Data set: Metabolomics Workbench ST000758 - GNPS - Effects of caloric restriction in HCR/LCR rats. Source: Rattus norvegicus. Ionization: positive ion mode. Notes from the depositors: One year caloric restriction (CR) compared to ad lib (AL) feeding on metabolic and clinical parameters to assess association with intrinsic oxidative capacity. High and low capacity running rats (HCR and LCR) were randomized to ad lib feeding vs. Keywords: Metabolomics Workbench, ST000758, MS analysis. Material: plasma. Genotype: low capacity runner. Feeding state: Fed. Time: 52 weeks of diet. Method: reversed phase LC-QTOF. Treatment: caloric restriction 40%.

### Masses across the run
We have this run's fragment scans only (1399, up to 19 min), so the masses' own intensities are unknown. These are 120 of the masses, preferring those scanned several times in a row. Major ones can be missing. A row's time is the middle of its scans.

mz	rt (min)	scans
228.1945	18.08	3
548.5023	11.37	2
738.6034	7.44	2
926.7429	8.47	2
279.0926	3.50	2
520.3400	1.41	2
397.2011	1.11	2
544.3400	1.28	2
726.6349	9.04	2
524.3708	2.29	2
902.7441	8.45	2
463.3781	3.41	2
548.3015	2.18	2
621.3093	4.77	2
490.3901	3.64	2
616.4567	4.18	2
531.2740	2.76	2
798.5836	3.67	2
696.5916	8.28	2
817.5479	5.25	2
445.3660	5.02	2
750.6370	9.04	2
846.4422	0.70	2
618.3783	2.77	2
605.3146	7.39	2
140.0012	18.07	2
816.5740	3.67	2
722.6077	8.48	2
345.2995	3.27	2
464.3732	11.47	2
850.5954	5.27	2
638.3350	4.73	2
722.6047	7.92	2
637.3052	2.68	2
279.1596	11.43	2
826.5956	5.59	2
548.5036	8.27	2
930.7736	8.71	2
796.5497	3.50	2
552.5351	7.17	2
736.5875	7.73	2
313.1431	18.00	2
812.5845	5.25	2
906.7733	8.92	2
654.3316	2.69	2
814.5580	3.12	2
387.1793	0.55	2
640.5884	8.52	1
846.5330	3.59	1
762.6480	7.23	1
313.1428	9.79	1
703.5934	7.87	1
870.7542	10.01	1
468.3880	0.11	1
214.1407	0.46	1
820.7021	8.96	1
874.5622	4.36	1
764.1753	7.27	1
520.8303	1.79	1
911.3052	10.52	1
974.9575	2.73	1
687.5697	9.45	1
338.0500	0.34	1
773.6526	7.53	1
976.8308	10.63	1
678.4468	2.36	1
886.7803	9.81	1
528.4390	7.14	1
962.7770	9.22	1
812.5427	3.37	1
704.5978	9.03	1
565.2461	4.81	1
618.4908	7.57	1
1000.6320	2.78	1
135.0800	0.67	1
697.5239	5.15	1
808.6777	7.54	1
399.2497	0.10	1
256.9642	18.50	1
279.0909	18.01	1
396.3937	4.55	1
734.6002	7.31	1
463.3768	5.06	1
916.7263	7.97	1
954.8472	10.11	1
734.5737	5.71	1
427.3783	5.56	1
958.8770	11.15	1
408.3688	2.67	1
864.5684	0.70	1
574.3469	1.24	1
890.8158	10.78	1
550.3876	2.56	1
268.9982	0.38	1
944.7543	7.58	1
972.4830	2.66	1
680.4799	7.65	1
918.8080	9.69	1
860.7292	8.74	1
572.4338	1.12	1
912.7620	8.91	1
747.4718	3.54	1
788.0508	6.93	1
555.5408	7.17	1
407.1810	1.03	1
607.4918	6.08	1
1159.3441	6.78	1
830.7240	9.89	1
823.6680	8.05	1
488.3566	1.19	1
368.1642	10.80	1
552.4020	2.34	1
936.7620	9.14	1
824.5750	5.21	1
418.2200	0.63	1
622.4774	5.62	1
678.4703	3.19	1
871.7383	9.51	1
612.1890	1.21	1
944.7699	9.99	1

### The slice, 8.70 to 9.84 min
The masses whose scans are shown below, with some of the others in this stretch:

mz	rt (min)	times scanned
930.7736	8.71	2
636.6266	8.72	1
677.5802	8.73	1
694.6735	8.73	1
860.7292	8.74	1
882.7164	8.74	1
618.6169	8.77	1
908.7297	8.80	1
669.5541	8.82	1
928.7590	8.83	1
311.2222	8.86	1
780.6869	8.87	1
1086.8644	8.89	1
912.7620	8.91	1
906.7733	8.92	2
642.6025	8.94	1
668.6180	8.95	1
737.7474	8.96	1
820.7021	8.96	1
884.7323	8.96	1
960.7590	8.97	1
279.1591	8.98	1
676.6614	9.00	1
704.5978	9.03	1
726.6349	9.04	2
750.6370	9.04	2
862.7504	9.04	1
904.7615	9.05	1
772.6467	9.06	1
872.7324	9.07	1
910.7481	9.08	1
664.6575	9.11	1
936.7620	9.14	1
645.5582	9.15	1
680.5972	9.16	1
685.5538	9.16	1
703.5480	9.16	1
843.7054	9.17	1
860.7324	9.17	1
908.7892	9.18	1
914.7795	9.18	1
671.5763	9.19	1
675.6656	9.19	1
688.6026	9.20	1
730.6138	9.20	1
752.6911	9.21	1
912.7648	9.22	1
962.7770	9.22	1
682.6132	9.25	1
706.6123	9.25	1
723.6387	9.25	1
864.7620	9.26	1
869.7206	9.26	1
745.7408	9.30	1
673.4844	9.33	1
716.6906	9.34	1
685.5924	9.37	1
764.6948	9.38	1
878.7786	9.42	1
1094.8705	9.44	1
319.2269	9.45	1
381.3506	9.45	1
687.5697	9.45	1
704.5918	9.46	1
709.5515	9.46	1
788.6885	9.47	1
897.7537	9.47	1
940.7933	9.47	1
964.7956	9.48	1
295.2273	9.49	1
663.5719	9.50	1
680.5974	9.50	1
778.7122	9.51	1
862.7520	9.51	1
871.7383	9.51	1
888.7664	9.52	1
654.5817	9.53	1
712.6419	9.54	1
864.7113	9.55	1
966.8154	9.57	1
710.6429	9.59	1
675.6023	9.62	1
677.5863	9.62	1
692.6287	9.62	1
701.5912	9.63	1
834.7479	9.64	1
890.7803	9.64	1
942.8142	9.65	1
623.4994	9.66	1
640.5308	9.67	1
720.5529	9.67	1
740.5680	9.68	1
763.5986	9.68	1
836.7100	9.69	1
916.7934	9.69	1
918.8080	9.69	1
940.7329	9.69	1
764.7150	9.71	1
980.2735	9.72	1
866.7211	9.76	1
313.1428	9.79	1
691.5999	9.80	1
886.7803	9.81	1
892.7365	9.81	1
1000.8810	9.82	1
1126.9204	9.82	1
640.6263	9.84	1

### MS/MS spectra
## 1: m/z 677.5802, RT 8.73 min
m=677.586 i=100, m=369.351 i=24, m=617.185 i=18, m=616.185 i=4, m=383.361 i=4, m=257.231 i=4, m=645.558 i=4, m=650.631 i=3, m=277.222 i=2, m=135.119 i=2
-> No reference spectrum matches. No confident formula. Mass differences fit CH4O to 645.558.

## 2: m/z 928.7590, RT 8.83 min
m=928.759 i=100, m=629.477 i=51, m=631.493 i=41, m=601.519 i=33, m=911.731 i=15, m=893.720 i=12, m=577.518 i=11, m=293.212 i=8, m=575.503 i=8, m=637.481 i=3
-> Ion formula C55H103NNaO8+; adduct and structure open. This ion alone may not settle the call.
Fragment ions: 928.759 C55H103NNaO8+ precursor; 911.731 C55H100NaO8+ (NH3 lost); 629.477 C37H66NaO6+; 293.212 C18H29O3+

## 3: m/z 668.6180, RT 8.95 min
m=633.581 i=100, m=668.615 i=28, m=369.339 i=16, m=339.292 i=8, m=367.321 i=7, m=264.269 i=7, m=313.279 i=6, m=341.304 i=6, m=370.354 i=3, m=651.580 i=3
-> Ion C41H82NO5+, likely [M+NH4]+ of C41H78O5; structure open. Likely class: Glycerolipids.
Fragment ions: 668.615 C41H82NO5+ precursor; 633.581 C41H77O4+ (H2O + NH3 lost); 369.339 C23H45O3+; 367.321 C23H43O3+; 341.304 C21H41O3+; 339.292 C21H39O3+; 264.269 C18H34N+

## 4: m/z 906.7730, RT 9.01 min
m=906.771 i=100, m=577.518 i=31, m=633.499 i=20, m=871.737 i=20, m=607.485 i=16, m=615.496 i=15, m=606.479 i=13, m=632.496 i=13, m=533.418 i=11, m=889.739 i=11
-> The ion is best explained as C55H104NO8+.
Fragment ions: 906.771 C55H104NO8+ precursor; 871.737 C55H99O7+ (H2O + NH3 lost); 633.499 C38H67NO6+•; 607.485 C36H65NO6+•; 577.518 C37H69O4+

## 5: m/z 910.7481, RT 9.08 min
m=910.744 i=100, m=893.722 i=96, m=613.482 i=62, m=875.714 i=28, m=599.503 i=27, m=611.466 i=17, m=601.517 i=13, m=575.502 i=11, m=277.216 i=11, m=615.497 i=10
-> Ion formula C55H101NNaO7+; adduct and structure open. This ion alone may not settle the call.
Fragment ions: 910.744 C55H101NNaO7+ precursor; 893.722 C55H98NaO7+ (NH3 lost); 611.466 C37H64NaO5+

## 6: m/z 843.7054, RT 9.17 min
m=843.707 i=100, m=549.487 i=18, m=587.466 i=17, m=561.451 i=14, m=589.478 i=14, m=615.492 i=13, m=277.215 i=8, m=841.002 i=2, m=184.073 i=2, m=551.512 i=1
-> Ion formula C53H95O7+; adduct and structure open. This ion alone may not settle the call.
Fragment ions: 843.707 C53H95O7+ precursor; 587.466 C37H63O5+; 561.451 C35H61O5+; 549.487 C35H65O4+

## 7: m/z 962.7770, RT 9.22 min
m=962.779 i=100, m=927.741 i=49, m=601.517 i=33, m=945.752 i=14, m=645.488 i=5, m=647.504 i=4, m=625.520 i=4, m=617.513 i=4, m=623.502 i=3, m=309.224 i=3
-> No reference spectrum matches. No confident formula. Mass differences fit NH3 to 945.752, H2O + NH3 to 927.741.

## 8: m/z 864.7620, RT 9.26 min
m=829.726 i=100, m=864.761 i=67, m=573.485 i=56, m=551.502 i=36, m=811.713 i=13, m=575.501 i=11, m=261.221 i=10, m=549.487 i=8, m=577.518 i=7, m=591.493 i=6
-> Ion C53H102NO7+, likely [M+NH4]+ of C53H98O7; structure open. Likely class: Glycerolipids.
Fragment ions: 864.761 C53H102NO7+ precursor; 829.726 C53H97O6+ (H2O + NH3 lost); 577.518 C37H69O4+; 575.501 C37H67O4+; 551.502 C35H67O4+; 549.487 C35H65O4+; 261.221 C18H29O+

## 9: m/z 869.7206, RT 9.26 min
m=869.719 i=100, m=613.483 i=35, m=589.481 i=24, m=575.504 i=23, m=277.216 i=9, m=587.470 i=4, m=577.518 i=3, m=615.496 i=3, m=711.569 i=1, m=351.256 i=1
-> Elutes with scan 8, and the two masses fit one molecule, C53H98O7, as [M+NH4]+ there and [M+Na]+ here. Without that clue: Tentative composition C55H97O7+.
Fragment ions: 869.719 C55H97O7+ precursor; 615.496 C39H67O5+; 613.483 C39H65O5+; 589.481 C37H65O5+; 587.470 C37H63O5+; 577.518 C37H69O4+; 575.504 C37H67O4+; 277.216 C18H29O2+

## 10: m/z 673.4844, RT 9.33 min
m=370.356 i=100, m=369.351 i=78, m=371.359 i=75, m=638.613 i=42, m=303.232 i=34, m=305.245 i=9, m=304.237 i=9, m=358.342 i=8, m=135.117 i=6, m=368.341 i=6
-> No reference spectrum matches. No confident formula. Low-mass fragments fit 135.117 C10H15+.

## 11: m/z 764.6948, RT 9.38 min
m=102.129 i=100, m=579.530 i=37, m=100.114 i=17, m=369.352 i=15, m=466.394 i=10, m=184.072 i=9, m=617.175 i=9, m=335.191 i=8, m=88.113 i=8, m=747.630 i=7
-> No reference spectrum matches. No confident formula. Low-mass fragments fit 102.129 C6H16N+, 88.113 C5H14N+.

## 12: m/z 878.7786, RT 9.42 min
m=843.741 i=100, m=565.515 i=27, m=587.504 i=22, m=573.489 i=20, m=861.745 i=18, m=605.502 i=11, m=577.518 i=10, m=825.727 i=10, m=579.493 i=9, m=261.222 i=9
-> Tentative composition C54H104NO7+.
Fragment ions: 843.741 C54H99O6+ (H2O + NH3 lost); 605.502 C37H67NO5+•; 577.518 C37H69O4+; 261.222 C18H29O+

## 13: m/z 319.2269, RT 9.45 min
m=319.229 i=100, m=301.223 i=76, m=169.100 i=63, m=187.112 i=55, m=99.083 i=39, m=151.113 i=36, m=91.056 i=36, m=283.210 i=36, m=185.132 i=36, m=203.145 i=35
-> Ion formula C20H31O3+; adduct and structure open.

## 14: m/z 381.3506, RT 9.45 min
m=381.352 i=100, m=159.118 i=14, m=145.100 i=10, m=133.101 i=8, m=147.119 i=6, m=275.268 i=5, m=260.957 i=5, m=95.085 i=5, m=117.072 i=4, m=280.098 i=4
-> Tentative composition C28H45+.

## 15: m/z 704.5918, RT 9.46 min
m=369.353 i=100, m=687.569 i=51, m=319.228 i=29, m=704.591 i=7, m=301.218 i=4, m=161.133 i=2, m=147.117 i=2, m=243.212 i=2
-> Probably CE 20:5;O, C47H74O3, as [M+NH4]+.
Fragment ions: 704.591 C47H78NO3+ precursor; 687.569 C47H75O3+ (NH3 lost); 369.353 C27H45+; 319.228 C20H31O3+

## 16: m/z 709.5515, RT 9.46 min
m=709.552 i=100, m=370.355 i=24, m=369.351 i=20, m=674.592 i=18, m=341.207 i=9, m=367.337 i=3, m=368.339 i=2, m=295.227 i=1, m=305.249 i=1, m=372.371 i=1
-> Elutes with scan 15, and together they fit one molecule, C47H74O3, as [M+NH4]+ there and [M+Na]+ here. The ion is then C47H74NaO3+.

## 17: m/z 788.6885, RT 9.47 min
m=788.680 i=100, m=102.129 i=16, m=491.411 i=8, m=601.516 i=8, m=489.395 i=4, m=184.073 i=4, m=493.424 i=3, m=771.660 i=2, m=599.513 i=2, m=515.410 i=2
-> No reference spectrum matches. No confident formula. Low-mass fragments fit 102.129 C6H16N+.

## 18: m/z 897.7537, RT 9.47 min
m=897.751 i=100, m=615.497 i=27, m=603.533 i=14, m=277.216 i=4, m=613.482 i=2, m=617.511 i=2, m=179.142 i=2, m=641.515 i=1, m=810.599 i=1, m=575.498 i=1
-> Tentative composition C57H101O7+.
Fragment ions: 897.751 C57H101O7+ precursor; 641.515 C41H69O5+; 615.497 C39H67O5+; 613.482 C39H65O5+; 603.533 C39H71O4+; 277.216 C18H29O2+; 179.142 C12H19O+

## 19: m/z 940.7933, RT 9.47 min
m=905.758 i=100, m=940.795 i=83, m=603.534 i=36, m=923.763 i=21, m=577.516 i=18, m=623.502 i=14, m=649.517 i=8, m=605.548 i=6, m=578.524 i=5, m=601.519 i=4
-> Tentative composition C59H106NO7+.
Fragment ions: 940.795 C59H106NO7+ precursor; 905.758 C59H101O6+ (H2O + NH3 lost); 623.502 C41H67O4+; 605.548 C39H73O4+; 603.534 C39H71O4+; 601.519 C39H69O4+

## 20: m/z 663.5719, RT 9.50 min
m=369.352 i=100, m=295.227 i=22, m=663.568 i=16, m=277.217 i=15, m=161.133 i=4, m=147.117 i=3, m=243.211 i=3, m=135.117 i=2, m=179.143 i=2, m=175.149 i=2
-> Ion C45H75O3+, likely [M+H]+ of C45H74O3; structure open. Likely class: Steroids and steroid derivatives.
Fragment ions: 663.568 C45H75O3+ precursor; 369.352 C27H45+; 295.227 C18H31O3+; 277.217 C18H29O2+
Structure candidates for C45H74O3 [M+H]+, most likely first: CCCCCc1oc(CCCCCCC(=O)OC2CCC3(C)C(=CCC4C3CCC3(C)C(C(C)CCCC(C)C)CCC43)C2)c(C)c1C: 0.14; not listed: 0.86

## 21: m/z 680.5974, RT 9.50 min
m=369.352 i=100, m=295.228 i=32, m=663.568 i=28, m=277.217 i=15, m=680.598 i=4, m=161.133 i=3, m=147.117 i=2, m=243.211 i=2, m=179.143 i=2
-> Comes out with scan 20, and together they fit one molecule, C45H74O3, as [M+H]+ there and [M+NH4]+ here. So this ion is probably C45H78NO3+.
Fragment ions: 680.598 C45H78NO3+ precursor; 663.568 C45H75O3+ (NH3 lost); 369.352 C27H45+; 295.228 C18H31O3+; 277.217 C18H29O2+
Structure candidates for C45H74O3 [M+NH4]+, most likely first: CCCCCc1oc(CCCCCCC(=O)OC2CCC3(C)C(=CCC4C3CCC3(C)C(C(C)CCCC(C)C)CCC43)C2)c(C)c1C: 0.14; CCCc1oc(CCCCCCCCC(=O)OC2CCC3(C)C(=CCC4C3CCC3(C)C(C(C)CCCC(C)C)CCC43)C2)c(C)c1C: 0.10; not listed: 0.76

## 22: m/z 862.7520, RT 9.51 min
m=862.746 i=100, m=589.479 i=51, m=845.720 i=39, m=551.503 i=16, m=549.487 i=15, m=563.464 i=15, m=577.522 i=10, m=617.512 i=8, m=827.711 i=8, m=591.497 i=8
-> Ion formula C53H100NO7+; adduct and structure open. Likely class: Glycerolipids.
Fragment ions: 862.746 C53H100NO7+ precursor; 845.720 C53H97O7+ (NH3 lost); 827.711 C53H95O6+ (H2O + NH3 lost); 617.512 C39H69O5+; 591.497 C37H67O5+; 577.522 C37H69O4+; 551.503 C35H67O4+; 549.487 C35H65O4+

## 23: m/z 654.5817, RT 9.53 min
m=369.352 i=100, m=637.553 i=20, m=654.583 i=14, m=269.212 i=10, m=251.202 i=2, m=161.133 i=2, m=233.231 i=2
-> Ion C43H76NO3+, likely [M+NH4]+ of C43H72O3; structure open. Likely class: Steroids and steroid derivatives.
Fragment ions: 654.583 C43H76NO3+ precursor; 369.352 C27H45+; 269.212 C16H29O3+

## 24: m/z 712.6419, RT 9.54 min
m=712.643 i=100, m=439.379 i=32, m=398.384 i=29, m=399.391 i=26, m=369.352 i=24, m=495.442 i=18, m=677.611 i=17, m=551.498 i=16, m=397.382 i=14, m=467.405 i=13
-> Tentative composition C43H86NO6+.

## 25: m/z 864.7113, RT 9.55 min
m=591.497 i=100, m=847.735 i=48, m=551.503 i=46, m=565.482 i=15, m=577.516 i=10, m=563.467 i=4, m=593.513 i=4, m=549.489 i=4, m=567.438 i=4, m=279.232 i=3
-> Tentative composition C55H94NO6+.
Fragment ions: 593.513 C37H69O5+; 591.497 C37H67O5+; 565.482 C35H65O5+; 563.467 C35H63O5+; 551.503 C35H67O4+

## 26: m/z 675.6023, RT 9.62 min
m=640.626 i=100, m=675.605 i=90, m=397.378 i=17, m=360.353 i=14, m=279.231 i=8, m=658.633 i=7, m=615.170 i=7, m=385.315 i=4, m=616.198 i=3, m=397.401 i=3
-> Tentative composition C47H79O2+. This scan alone may not settle the call. Some main peaks are unassigned, so the spectrum may be mixed.

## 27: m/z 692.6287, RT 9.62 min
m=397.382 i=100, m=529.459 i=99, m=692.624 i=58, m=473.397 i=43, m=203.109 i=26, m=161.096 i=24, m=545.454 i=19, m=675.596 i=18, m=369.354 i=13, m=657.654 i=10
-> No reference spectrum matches. Ranked ion formulas (unconfirmed): C42H82N3O4+, score 0.31.

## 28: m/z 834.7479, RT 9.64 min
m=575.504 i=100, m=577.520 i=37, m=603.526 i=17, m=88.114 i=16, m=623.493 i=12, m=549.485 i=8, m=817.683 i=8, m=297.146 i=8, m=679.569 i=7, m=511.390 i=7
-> Ion C52H100NO6+, likely [M+NH4]+ of C52H96O6; structure open. This scan alone may not settle the call.
Fragment ions: 603.526 C38H69NO4+•; 577.520 C37H69O4+; 575.504 C37H67O4+; 549.485 C35H65O4+

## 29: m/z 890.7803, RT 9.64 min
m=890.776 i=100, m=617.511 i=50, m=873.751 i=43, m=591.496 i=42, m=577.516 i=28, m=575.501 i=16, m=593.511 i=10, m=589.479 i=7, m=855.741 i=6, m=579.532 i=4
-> Ion formula C55H104NO7+; adduct and structure open. This scan alone may not settle the call.

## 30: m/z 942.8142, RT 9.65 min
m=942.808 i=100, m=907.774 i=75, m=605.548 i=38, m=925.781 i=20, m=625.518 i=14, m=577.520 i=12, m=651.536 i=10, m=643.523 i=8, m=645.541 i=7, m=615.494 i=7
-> Tentative composition C59H108NO7+.
Fragment ions: 942.808 C59H108NO7+ precursor; 907.774 C59H103O6+ (H2O + NH3 lost); 625.518 C41H69O4+; 605.548 C39H73O4+; 577.520 C37H69O4+

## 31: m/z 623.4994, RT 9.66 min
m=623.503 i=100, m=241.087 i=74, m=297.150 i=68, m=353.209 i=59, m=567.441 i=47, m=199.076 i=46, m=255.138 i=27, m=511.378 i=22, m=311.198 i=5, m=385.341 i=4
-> Ion formula C41H67O4+; adduct and structure open.
Fragment ions: 623.503 C41H67O4+ precursor; 567.441 C37H59O4+ (C4H8 lost); 511.378 C33H51O4+ (C8H16 lost); 297.150 C19H21O3+; 255.138 C17H19O2+; 241.087 C15H13O3+; 199.076 C13H11O2+

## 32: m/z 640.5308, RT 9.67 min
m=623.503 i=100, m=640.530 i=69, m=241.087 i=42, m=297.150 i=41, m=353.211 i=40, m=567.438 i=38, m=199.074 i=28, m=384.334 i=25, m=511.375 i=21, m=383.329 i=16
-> Tentative composition C41H70NO4+. This ion alone may not settle the call.
Fragment ions: 640.530 C41H70NO4+ precursor; 623.503 C41H67O4+ (NH3 lost); 297.150 C19H21O3+; 241.087 C15H13O3+

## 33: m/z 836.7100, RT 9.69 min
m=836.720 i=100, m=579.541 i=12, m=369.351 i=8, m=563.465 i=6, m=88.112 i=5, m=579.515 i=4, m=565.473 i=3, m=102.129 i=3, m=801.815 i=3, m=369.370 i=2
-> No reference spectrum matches. No confident formula. Low-mass fragments fit 88.112 C5H14N+.

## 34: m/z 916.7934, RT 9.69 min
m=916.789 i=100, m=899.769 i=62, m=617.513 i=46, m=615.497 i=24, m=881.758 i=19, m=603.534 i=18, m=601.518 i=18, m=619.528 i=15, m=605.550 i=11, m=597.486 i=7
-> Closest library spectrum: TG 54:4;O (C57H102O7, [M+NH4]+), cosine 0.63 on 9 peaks; too weak to name it. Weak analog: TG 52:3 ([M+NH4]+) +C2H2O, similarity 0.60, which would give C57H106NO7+. No confident formula. Mass differences fit NH3 to 899.769, H2O + NH3 to 881.758.

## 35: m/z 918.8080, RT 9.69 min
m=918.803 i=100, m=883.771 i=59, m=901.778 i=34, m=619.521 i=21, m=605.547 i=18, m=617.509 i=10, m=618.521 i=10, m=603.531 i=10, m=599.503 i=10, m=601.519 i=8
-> Tentative composition C57H106NO7+. What was isolated is the M+2 isotope of that ion.

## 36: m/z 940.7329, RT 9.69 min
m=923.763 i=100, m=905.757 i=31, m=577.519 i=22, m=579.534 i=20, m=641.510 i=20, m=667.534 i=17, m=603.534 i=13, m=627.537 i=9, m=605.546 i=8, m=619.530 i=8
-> Ion formula C61H98NO6+; adduct and structure open.

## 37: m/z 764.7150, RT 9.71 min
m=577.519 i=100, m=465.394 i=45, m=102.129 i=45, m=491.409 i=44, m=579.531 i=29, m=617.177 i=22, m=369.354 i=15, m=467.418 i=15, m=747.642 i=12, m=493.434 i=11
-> Tentative composition C48H94NO5+.

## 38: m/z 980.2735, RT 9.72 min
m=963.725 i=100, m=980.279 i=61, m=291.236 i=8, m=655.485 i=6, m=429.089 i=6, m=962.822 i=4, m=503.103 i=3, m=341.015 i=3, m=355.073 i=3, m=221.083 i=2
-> Reads as siloxane background ion. This scan alone may not settle the call.

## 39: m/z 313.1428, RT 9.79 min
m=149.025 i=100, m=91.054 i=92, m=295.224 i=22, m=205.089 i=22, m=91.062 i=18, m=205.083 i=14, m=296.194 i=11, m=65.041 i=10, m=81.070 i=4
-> Ion formula C19H21O4+; adduct and structure open. This scan alone may not settle the call. Some main peaks are unassigned, so the spectrum may be mixed.

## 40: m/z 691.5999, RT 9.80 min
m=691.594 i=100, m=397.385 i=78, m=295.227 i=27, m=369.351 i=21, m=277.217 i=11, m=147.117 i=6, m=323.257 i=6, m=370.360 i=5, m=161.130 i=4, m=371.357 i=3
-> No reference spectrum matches. Ranked ion formulas (unconfirmed): C45H80NaO3+, score 0.10. Low-mass fragments fit 147.117 C11H15+.

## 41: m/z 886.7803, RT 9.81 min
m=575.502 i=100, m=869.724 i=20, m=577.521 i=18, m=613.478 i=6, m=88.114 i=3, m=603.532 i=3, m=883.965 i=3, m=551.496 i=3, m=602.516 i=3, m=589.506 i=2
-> Ion C56H104NO6+, likely [M+NH4]+ of C56H100O6; structure open. Likely class: Glycerolipids.
Fragment ions: 577.521 C37H69O4+; 575.502 C37H67O4+

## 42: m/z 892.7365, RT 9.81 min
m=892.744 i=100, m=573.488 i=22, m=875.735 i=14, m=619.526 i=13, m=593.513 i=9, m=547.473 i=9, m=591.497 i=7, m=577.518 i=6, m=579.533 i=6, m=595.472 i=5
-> Ion formula C57H98NO6+; adduct and structure open. Likely class: Glycerolipids.
Fragment ions: 892.744 C57H98NO6+ precursor; 875.735 C57H97NO5+•; 595.472 C39H63O4+; 593.513 C37H69O5+; 591.497 C37H67O5+; 579.533 C37H71O4+; 577.518 C37H69O4+; 573.488 C37H65O4+; 547.473 C35H63O4+

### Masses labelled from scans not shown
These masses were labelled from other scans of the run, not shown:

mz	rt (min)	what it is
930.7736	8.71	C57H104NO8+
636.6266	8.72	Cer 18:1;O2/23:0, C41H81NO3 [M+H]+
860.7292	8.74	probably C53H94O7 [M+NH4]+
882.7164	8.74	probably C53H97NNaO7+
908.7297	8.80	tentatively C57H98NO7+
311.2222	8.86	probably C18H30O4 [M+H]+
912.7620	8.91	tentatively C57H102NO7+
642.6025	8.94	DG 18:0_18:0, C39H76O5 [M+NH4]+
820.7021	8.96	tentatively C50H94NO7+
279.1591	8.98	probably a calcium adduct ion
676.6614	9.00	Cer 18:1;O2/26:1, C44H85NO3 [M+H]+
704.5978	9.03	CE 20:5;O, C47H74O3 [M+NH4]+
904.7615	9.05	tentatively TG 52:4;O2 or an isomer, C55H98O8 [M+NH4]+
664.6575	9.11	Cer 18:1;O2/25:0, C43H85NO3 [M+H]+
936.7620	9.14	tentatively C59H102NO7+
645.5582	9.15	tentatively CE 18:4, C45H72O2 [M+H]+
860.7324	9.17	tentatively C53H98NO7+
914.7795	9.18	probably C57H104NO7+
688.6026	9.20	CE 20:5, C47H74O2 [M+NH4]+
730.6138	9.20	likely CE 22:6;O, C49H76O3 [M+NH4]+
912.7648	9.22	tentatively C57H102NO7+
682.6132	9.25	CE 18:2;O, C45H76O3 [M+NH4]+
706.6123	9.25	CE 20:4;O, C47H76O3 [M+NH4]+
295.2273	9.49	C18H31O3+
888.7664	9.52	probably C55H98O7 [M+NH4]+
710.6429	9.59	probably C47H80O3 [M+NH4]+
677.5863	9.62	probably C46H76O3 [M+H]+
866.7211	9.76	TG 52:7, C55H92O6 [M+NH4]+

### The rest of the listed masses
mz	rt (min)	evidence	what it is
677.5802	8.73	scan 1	no label
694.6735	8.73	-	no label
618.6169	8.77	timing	probably [M+H-H2O]+ of the molecule that gives 636.6266 (Cer 18:1;O2/23:0)
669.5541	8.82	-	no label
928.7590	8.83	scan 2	probably C55H103NNaO8+
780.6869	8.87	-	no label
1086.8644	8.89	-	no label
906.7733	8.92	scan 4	C55H104NO8+
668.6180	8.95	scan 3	probably C41H78O5 [M+NH4]+
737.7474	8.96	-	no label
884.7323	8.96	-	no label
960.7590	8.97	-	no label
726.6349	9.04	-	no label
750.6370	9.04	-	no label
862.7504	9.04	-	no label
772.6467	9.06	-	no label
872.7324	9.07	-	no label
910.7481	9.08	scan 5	probably C55H101NNaO7+
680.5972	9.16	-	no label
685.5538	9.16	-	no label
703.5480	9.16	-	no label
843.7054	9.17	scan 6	probably C53H95O7+
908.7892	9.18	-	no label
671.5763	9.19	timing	probably [M+H]+ of the molecule that gives 688.6026 (CE 20:5)
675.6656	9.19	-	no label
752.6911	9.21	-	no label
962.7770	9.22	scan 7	no label
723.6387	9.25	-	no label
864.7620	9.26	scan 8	probably C53H98O7 [M+NH4]+
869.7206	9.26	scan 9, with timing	tentatively C55H97O7+, though it may just be [M+Na]+ of the molecule that gives 864.7620 (C53H98O7)
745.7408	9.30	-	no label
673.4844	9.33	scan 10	no label
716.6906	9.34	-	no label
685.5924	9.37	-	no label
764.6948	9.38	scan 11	no label
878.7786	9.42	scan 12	tentatively C54H104NO7+
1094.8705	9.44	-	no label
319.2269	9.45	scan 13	probably C20H31O3+
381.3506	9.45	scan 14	tentatively C28H45+
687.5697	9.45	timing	probably [M+H]+ of the molecule that gives 704.5918 (likely CE 20:5;O)
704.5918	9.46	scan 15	likely CE 20:5;O, C47H74O3 [M+NH4]+
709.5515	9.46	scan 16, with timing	probably [M+Na]+ of the molecule that gives 704.5918 (likely CE 20:5;O)
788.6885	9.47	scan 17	no label
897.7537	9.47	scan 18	tentatively C57H101O7+
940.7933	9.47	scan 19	tentatively C59H106NO7+
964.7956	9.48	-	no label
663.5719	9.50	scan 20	probably C45H74O3 [M+H]+
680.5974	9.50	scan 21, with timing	probably [M+NH4]+ of the molecule that gives 663.5719 (C45H74O3)
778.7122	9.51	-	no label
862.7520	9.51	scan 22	C53H100NO7+
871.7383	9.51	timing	probably [M+H]+ of the molecule that gives 888.7664 (C55H98O7)
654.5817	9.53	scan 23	probably C43H72O3 [M+NH4]+
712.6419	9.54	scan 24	tentatively C43H86NO6+
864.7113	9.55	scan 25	tentatively C55H94NO6+
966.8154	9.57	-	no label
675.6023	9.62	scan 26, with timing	probably [M+H-H2O]+ of the molecule that gives 710.6429 (C47H80O3)
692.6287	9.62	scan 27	no label
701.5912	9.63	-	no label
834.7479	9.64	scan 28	probably C52H96O6 [M+NH4]+
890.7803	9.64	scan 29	probably C55H104NO7+
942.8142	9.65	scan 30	tentatively C59H108NO7+
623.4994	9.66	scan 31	C41H67O4+
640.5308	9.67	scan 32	tentatively C41H70NO4+
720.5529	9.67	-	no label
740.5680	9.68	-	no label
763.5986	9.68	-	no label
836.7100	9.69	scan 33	no label
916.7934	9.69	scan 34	no label
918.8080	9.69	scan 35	perhaps an isotope peak of C57H106NO7+
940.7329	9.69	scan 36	probably C61H98NO6+
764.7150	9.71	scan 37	tentatively C48H94NO5+
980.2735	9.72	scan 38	probably a siloxane background ion
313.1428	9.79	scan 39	probably C19H21O4+ (the spectrum may be mixed)
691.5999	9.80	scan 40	no label
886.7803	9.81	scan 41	probably C56H100O6 [M+NH4]+
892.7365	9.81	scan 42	C57H98NO6+
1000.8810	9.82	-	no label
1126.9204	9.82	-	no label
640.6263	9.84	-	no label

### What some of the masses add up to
- At 8.72 min, 2 masses probably come from one molecule, Cer 18:1;O2/23:0 (C41H81NO3): 636.6266 [M+H]+ and 618.6169 [M+H-H2O]+.
- At 9.20 min, 2 masses probably come from one molecule, CE 20:5 (C47H74O2): 688.6026 [M+NH4]+ and 671.5763 [M+H]+.
- At 9.46 min, 3 masses probably come from one molecule, likely CE 20:5;O (C47H74O3): 704.5918 [M+NH4]+, 687.5697 [M+H]+ and 709.5515 [M+Na]+.
- At 9.50 min, 2 masses probably come from one molecule, C45H74O3: 663.5719 [M+H]+ and 680.5974 [M+NH4]+.
- At 9.52 min, 2 masses probably come from one molecule, C55H98O7: 888.7664 [M+NH4]+ and 871.7383 [M+H]+.
- At 9.59 min, 2 masses probably come from one molecule, C47H80O3: 710.6429 [M+NH4]+ and 675.6023 [M+H-H2O]+.